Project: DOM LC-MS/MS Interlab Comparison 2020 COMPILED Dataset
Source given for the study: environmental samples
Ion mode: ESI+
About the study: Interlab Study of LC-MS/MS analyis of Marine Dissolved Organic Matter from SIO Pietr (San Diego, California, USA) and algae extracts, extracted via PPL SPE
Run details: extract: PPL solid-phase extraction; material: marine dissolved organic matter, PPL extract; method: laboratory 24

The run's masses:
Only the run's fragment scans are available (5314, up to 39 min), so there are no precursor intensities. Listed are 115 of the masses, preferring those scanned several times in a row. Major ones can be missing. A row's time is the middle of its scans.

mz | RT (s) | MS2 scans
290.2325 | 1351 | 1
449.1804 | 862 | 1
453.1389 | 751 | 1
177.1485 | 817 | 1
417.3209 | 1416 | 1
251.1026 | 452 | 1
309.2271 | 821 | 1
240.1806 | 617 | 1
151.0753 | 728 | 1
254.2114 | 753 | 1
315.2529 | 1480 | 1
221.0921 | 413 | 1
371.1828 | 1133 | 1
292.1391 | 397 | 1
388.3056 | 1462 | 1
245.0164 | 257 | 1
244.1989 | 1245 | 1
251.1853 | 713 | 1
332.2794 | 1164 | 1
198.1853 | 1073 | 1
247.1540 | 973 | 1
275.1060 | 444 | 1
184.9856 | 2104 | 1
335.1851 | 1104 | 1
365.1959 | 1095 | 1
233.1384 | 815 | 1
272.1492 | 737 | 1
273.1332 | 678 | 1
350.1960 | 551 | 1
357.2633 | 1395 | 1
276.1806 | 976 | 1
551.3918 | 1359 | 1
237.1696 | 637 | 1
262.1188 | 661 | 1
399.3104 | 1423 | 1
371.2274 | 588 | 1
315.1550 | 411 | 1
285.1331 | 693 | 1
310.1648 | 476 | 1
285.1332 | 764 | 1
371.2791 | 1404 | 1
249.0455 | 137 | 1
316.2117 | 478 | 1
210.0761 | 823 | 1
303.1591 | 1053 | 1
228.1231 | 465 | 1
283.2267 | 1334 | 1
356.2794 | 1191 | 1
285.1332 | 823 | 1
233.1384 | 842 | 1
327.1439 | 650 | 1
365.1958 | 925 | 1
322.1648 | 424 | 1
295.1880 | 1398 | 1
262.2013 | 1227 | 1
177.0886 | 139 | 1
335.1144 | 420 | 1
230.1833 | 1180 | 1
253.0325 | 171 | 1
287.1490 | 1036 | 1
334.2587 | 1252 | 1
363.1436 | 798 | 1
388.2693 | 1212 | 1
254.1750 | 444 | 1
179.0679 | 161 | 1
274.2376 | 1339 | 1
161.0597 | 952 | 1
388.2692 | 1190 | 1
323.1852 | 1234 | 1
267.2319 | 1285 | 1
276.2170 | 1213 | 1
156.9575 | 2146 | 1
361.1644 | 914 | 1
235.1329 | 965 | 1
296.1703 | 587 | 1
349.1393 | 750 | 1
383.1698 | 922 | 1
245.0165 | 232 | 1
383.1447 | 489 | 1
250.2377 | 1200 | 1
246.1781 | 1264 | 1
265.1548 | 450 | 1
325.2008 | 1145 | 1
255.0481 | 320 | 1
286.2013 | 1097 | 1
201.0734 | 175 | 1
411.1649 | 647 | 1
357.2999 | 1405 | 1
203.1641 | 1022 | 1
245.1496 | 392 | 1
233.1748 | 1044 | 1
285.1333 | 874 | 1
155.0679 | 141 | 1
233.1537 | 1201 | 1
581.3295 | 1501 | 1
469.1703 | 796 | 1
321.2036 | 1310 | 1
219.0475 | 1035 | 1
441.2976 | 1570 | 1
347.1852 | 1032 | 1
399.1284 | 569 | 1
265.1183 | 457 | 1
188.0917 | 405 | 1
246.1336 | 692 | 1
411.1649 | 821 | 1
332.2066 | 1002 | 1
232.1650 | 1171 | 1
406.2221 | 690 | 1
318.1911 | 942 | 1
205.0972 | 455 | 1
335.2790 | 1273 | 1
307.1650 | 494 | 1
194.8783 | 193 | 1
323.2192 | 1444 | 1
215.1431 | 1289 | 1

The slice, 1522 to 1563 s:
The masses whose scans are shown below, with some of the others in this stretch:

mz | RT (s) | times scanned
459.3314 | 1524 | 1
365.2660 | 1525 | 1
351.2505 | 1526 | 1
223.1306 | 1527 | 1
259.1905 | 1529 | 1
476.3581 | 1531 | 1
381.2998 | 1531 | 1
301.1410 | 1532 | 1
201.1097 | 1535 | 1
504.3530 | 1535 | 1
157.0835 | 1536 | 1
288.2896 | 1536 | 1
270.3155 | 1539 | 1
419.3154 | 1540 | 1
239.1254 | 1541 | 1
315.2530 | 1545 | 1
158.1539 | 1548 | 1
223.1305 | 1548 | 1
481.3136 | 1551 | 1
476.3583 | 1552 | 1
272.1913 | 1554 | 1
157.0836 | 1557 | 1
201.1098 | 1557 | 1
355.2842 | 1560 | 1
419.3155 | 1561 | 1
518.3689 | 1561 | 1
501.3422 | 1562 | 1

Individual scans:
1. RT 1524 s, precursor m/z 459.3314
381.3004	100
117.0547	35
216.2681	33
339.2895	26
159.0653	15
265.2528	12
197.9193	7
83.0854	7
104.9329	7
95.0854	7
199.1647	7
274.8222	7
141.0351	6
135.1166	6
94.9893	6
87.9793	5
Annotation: C25H47O7+; most likely C25H46O7 as [M+H]+. No structure assigned. Estimated probability 0.94.
Peaks: 83.0854 C6H11+; 95.0854 C7H11+; 117.0547 C5H9O3+; 135.1166 C10H15+; 159.0653 C7H11O4+; 265.2528 C18H33O+; 339.2895 C21H39O3+; 381.3004 C23H41O4+
Candidates for C25H46O7 [M+H]+, with the chance of each: CCCCCCCCCCCCCCCC(CC(=O)OC(CO)COC(C)=O)OC(C)=O: 9%; none of these: 91%

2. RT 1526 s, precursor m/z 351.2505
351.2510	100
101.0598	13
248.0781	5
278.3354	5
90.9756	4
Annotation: Best ion formula, uncertain: C19H36NaO4+. This ion alone may not settle the call.

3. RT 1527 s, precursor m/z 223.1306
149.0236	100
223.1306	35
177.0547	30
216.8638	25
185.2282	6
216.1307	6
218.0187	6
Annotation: The ion is C11H20NaO3+. This ion alone may not settle the call. Some main peaks are unassigned, so the spectrum may be mixed.

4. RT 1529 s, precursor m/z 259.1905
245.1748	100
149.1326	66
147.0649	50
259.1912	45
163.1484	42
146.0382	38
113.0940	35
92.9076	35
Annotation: C14H27O4+; most likely C14H26O4 as [M+H]+. No structure assigned. Estimated probability 0.95.
Peaks: 147.0649 C6H11O4+; 149.1326 C11H17+; 163.1484 C12H19+; 245.1748 C13H25O4+; 259.1912 C14H27O4+ precursor
Candidates for C14H26O4 [M+H]+, with the chance of each: Tetradecanedioic acid, O=C(O)CCCCCCCCCCCCC(=O)O: 28%; none of these: 72%

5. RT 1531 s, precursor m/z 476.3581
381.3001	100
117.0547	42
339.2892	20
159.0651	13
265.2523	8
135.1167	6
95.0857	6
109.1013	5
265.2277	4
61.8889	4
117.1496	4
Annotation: C25H50NO7+; most likely C25H46O7 as [M+NH4]+. No structure assigned. Estimated probability 0.99.
Peaks: 95.0857 C7H11+; 109.1013 C8H13+; 117.0547 C5H9O3+; 135.1167 C10H15+; 159.0651 C7H11O4+; 265.2523 C18H33O+; 339.2892 C21H39O3+; 381.3001 C23H41O4+
Candidates for C25H46O7 [M+NH4]+, with the chance of each: CCCCCCCCCCCCCCCC(CC(=O)OC(CO)COC(C)=O)OC(C)=O: 9%; none of these: 91%

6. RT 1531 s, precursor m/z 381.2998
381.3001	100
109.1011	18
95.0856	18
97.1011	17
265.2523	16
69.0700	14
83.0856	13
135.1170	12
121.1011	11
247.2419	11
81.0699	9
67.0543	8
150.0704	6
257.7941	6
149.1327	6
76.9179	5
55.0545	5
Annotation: The ion is C23H41O4+. Estimated probability 0.96. Class: Glycerolipids. A better scan would help confirm this.
Peaks: 55.0545 C4H7+; 67.0543 C5H7+; 69.0700 C5H9+; 81.0699 C6H9+; 83.0856 C6H11+; 95.0856 C7H11+; 97.1011 C7H13+; 109.1011 C8H13+; 121.1011 C9H13+; 135.1170 C10H15+; 149.1327 C11H17+; 247.2419 C18H31+; 265.2523 C18H33O+; 381.3001 C23H41O4+ precursor

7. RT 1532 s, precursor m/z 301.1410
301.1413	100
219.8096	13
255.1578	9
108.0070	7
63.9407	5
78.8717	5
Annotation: The ion is C16H22NaO4+. This ion alone may not settle the call.

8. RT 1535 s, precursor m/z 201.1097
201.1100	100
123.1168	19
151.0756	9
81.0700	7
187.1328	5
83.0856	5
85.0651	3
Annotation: Best ion formula, uncertain: C8H18NaO4+. The call may need more than this one scan.

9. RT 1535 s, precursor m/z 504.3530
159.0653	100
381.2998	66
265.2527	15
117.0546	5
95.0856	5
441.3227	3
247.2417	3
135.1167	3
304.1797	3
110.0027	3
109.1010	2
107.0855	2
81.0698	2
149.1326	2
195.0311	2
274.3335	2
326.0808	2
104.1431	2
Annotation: C26H50NO8+; most likely C26H46O8 as [M+NH4]+. No structure assigned. Estimated probability 0.91.
Peaks: 95.0856 C7H11+; 117.0546 C5H9O3+; 159.0653 C7H11O4+; 265.2527 C18H33O+; 381.2998 C23H41O4+

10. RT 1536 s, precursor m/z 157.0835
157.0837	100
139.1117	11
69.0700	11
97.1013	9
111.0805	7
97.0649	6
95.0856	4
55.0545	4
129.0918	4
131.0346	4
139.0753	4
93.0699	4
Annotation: Best ion formula, uncertain: C6H14NaO3+. The call may need more than this one scan.

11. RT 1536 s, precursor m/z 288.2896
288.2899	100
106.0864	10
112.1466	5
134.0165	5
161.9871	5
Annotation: The ion is C17H38NO2+.

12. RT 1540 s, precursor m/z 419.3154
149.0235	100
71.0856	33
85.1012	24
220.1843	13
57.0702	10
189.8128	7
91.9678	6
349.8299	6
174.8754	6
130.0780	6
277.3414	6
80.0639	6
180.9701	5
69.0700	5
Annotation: Ranked ion formulas (unconfirmed): C26H43O4+ 0.69. If C26H43O4+: fragments: 149.0235 C8H5O3+, 85.1012 C6H13+, 71.0856 C5H11+, 69.0700 C5H9+, 57.0702 C4H9+. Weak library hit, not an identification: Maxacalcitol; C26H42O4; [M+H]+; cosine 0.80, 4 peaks.

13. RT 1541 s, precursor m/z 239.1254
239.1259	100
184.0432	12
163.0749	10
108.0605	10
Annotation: The ion is C11H20NaO4+. This ion alone may not settle the call.

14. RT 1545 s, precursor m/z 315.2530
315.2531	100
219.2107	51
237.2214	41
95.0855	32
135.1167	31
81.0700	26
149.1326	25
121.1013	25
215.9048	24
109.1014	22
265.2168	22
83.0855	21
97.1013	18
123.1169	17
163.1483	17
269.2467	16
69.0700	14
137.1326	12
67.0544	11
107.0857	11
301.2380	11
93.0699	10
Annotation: C18H35O4+; most likely C18H34O4 as [M+H]+. No structure assigned. Estimated probability 0.96.
Peaks: 67.0544 C5H7+; 69.0700 C5H9+; 81.0700 C6H9+; 83.0855 C6H11+; 93.0699 C7H9+; 95.0855 C7H11+; 97.1013 C7H13+; 107.0857 C8H11+; 109.1014 C8H13+; 121.1013 C9H13+; 123.1169 C9H15+; 135.1167 C10H15+; 137.1326 C10H17+; 149.1326 C11H17+; 163.1483 C12H19+; 219.2107 C16H27+; 237.2214 C16H29O+; 265.2168 C17H29O2+; 269.2467 C17H33O2+; 301.2380 C17H33O4+; 315.2531 C18H35O4+ precursor

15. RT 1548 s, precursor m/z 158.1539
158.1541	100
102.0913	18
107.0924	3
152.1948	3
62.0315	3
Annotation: C9H20NO+; most likely C9H19NO as [M+H]+. No structure assigned. Estimated probability 0.92.
Peaks: 102.0913 C5H12NO+; 158.1541 C9H20NO+ precursor

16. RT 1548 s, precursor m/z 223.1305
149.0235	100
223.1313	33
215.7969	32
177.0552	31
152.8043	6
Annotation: The ion is C11H20NaO3+. This ion alone may not settle the call. Some main peaks are unassigned, so the spectrum may be mixed.

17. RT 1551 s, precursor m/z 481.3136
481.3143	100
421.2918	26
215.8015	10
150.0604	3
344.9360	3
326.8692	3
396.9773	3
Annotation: C25H46NaO7+; most likely C25H46O7 as [M+Na]+. No structure assigned. This ion alone may not settle the call. Estimated probability 0.93.
Peaks: 421.2918 C23H42NaO5+; 481.3143 C25H46NaO7+ precursor

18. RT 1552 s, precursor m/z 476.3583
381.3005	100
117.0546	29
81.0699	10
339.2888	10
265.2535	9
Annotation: Elutes with scan 17, and together they fit one molecule, C25H46O7, as [M+Na]+ there and [M+NH4]+ here. That would make the ion C25H50NO7+.
Peaks: 81.0699 C6H9+; 117.0546 C5H9O3+; 265.2535 C18H33O+; 339.2888 C21H39O3+; 381.3005 C23H41O4+
Candidates for C25H46O7 [M+NH4]+, with the chance of each: CCCCCCCCCCCCCCCC(CC(=O)OC(CO)COC(C)=O)OC(C)=O: 9%; none of these: 91%

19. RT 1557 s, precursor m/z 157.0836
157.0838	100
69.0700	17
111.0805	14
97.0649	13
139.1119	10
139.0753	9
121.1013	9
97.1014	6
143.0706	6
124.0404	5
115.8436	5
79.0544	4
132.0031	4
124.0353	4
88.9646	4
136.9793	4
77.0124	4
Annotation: Best ion formula, uncertain: C6H14NaO3+. The call may need more than this one scan.

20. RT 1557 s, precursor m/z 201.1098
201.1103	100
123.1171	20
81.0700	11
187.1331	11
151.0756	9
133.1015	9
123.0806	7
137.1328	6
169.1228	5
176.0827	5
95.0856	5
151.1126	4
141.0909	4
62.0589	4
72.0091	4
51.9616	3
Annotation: Best ion formula, uncertain: C8H18NaO4+. The call may need more than this one scan.

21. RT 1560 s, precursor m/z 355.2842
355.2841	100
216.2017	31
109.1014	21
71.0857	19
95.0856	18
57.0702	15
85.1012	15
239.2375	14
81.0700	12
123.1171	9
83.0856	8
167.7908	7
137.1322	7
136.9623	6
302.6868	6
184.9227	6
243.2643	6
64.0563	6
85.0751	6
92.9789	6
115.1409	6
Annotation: Best ion formula, uncertain: C21H39O4+. Estimated probability 0.70. Class: Glycerolipids.
Peaks: 57.0702 C4H9+; 71.0857 C5H11+; 81.0700 C6H9+; 83.0856 C6H11+; 85.1012 C6H13+; 95.0856 C7H11+; 109.1014 C8H13+; 123.1171 C9H15+; 137.1322 C10H17+; 239.2375 C16H31O+; 355.2841 C21H39O4+ precursor

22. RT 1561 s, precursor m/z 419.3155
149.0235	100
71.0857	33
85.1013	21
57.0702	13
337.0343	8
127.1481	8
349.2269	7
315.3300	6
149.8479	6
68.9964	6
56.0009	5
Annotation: Ranked ion formulas (unconfirmed): C26H43O4+ 0.83. If C26H43O4+: assigned product ions: 149.0235 C8H5O3+, 127.1481 C9H19+, 85.1013 C6H13+, 71.0857 C5H11+, 68.9964 C3HO2+, 57.0702 C4H9+. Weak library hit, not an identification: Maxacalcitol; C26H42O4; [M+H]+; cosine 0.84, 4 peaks.

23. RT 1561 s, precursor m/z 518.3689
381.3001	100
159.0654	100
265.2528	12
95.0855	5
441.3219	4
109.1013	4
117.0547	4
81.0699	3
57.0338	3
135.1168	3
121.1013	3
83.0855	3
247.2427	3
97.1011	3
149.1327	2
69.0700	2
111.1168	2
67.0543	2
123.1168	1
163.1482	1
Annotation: Tentatively 2,3-diacetyloxypropyl 9-acetyloxyoctadecanoate, CCCCCCCCCC(CCCCCCCC(=O)OCC(COC(C)=O)OC(C)=O)OC(C)=O or a related isomer (C27H48O8, [M+NH4]+). Estimated probability 0.52.
Peaks: 95.0855 C7H11+; 159.0654 C7H11O4+; 265.2528 C18H33O+; 381.3001 C23H41O4+; 441.3219 C25H45O6+

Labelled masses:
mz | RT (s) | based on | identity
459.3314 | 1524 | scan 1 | probably C25H46O7 [M+H]+
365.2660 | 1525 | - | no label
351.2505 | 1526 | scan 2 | tentatively C19H36NaO4+
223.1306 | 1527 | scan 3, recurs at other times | probably C11H20NaO3+ (the spectrum may be mixed) (perhaps background, or a peak's tail)
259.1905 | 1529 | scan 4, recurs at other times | probably C14H26O4 [M+H]+ (perhaps background, or a peak's tail)
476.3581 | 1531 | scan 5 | probably C25H46O7 [M+NH4]+
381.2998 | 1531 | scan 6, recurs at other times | probably C23H41O4+ (perhaps background, or a peak's tail)
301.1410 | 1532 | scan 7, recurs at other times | probably C16H22NaO4+ (perhaps background, or a peak's tail)
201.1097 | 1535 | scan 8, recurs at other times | tentatively C8H18NaO4+ (perhaps background, or a peak's tail)
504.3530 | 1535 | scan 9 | probably C26H46O8 [M+NH4]+
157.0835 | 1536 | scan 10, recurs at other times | tentatively C6H14NaO3+ (perhaps background, or a peak's tail)
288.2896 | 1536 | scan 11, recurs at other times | probably C17H38NO2+ (perhaps background, or a peak's tail)
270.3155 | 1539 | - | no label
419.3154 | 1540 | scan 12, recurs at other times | no label (perhaps background, or a peak's tail)
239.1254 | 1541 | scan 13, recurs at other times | probably C11H20NaO4+ (perhaps background, or a peak's tail)
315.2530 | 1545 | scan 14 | probably C18H34O4 [M+H]+
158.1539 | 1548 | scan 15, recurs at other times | probably C9H19NO [M+H]+ (perhaps background, or a peak's tail)
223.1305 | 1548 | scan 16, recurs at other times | probably C11H20NaO3+ (the spectrum may be mixed) (perhaps background, or a peak's tail)
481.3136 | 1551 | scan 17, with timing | probably [M+Na]+ of the molecule that gives 476.3583 (C25H46O7)
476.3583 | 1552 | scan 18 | probably C25H46O7 [M+NH4]+
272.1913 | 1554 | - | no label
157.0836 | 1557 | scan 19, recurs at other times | tentatively C6H14NaO3+ (perhaps background, or a peak's tail)
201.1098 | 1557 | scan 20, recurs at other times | tentatively C8H18NaO4+ (perhaps background, or a peak's tail)
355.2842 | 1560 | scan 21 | tentatively C21H39O4+
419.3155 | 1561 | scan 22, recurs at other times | no label (perhaps background, or a peak's tail)
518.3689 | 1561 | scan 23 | tentatively 2,3-diacetyloxypropyl 9-acetyloxyoctadecanoate or an isomer, C27H48O8 [M+NH4]+
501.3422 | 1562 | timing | probably [M+H]+ of the molecule that gives 518.3689 (C27H48O8)

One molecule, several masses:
- At 1552 s, 2 masses probably come from one molecule, C25H46O7: 476.3583 [M+NH4]+ and 481.3136 [M+Na]+.
- At 1561 s, 2 masses probably come from one molecule, tentatively 2,3-diacetyloxypropyl 9-acetyloxyoctadecanoate or an isomer (C27H48O8): 518.3689 [M+NH4]+ and 501.3422 [M+H]+.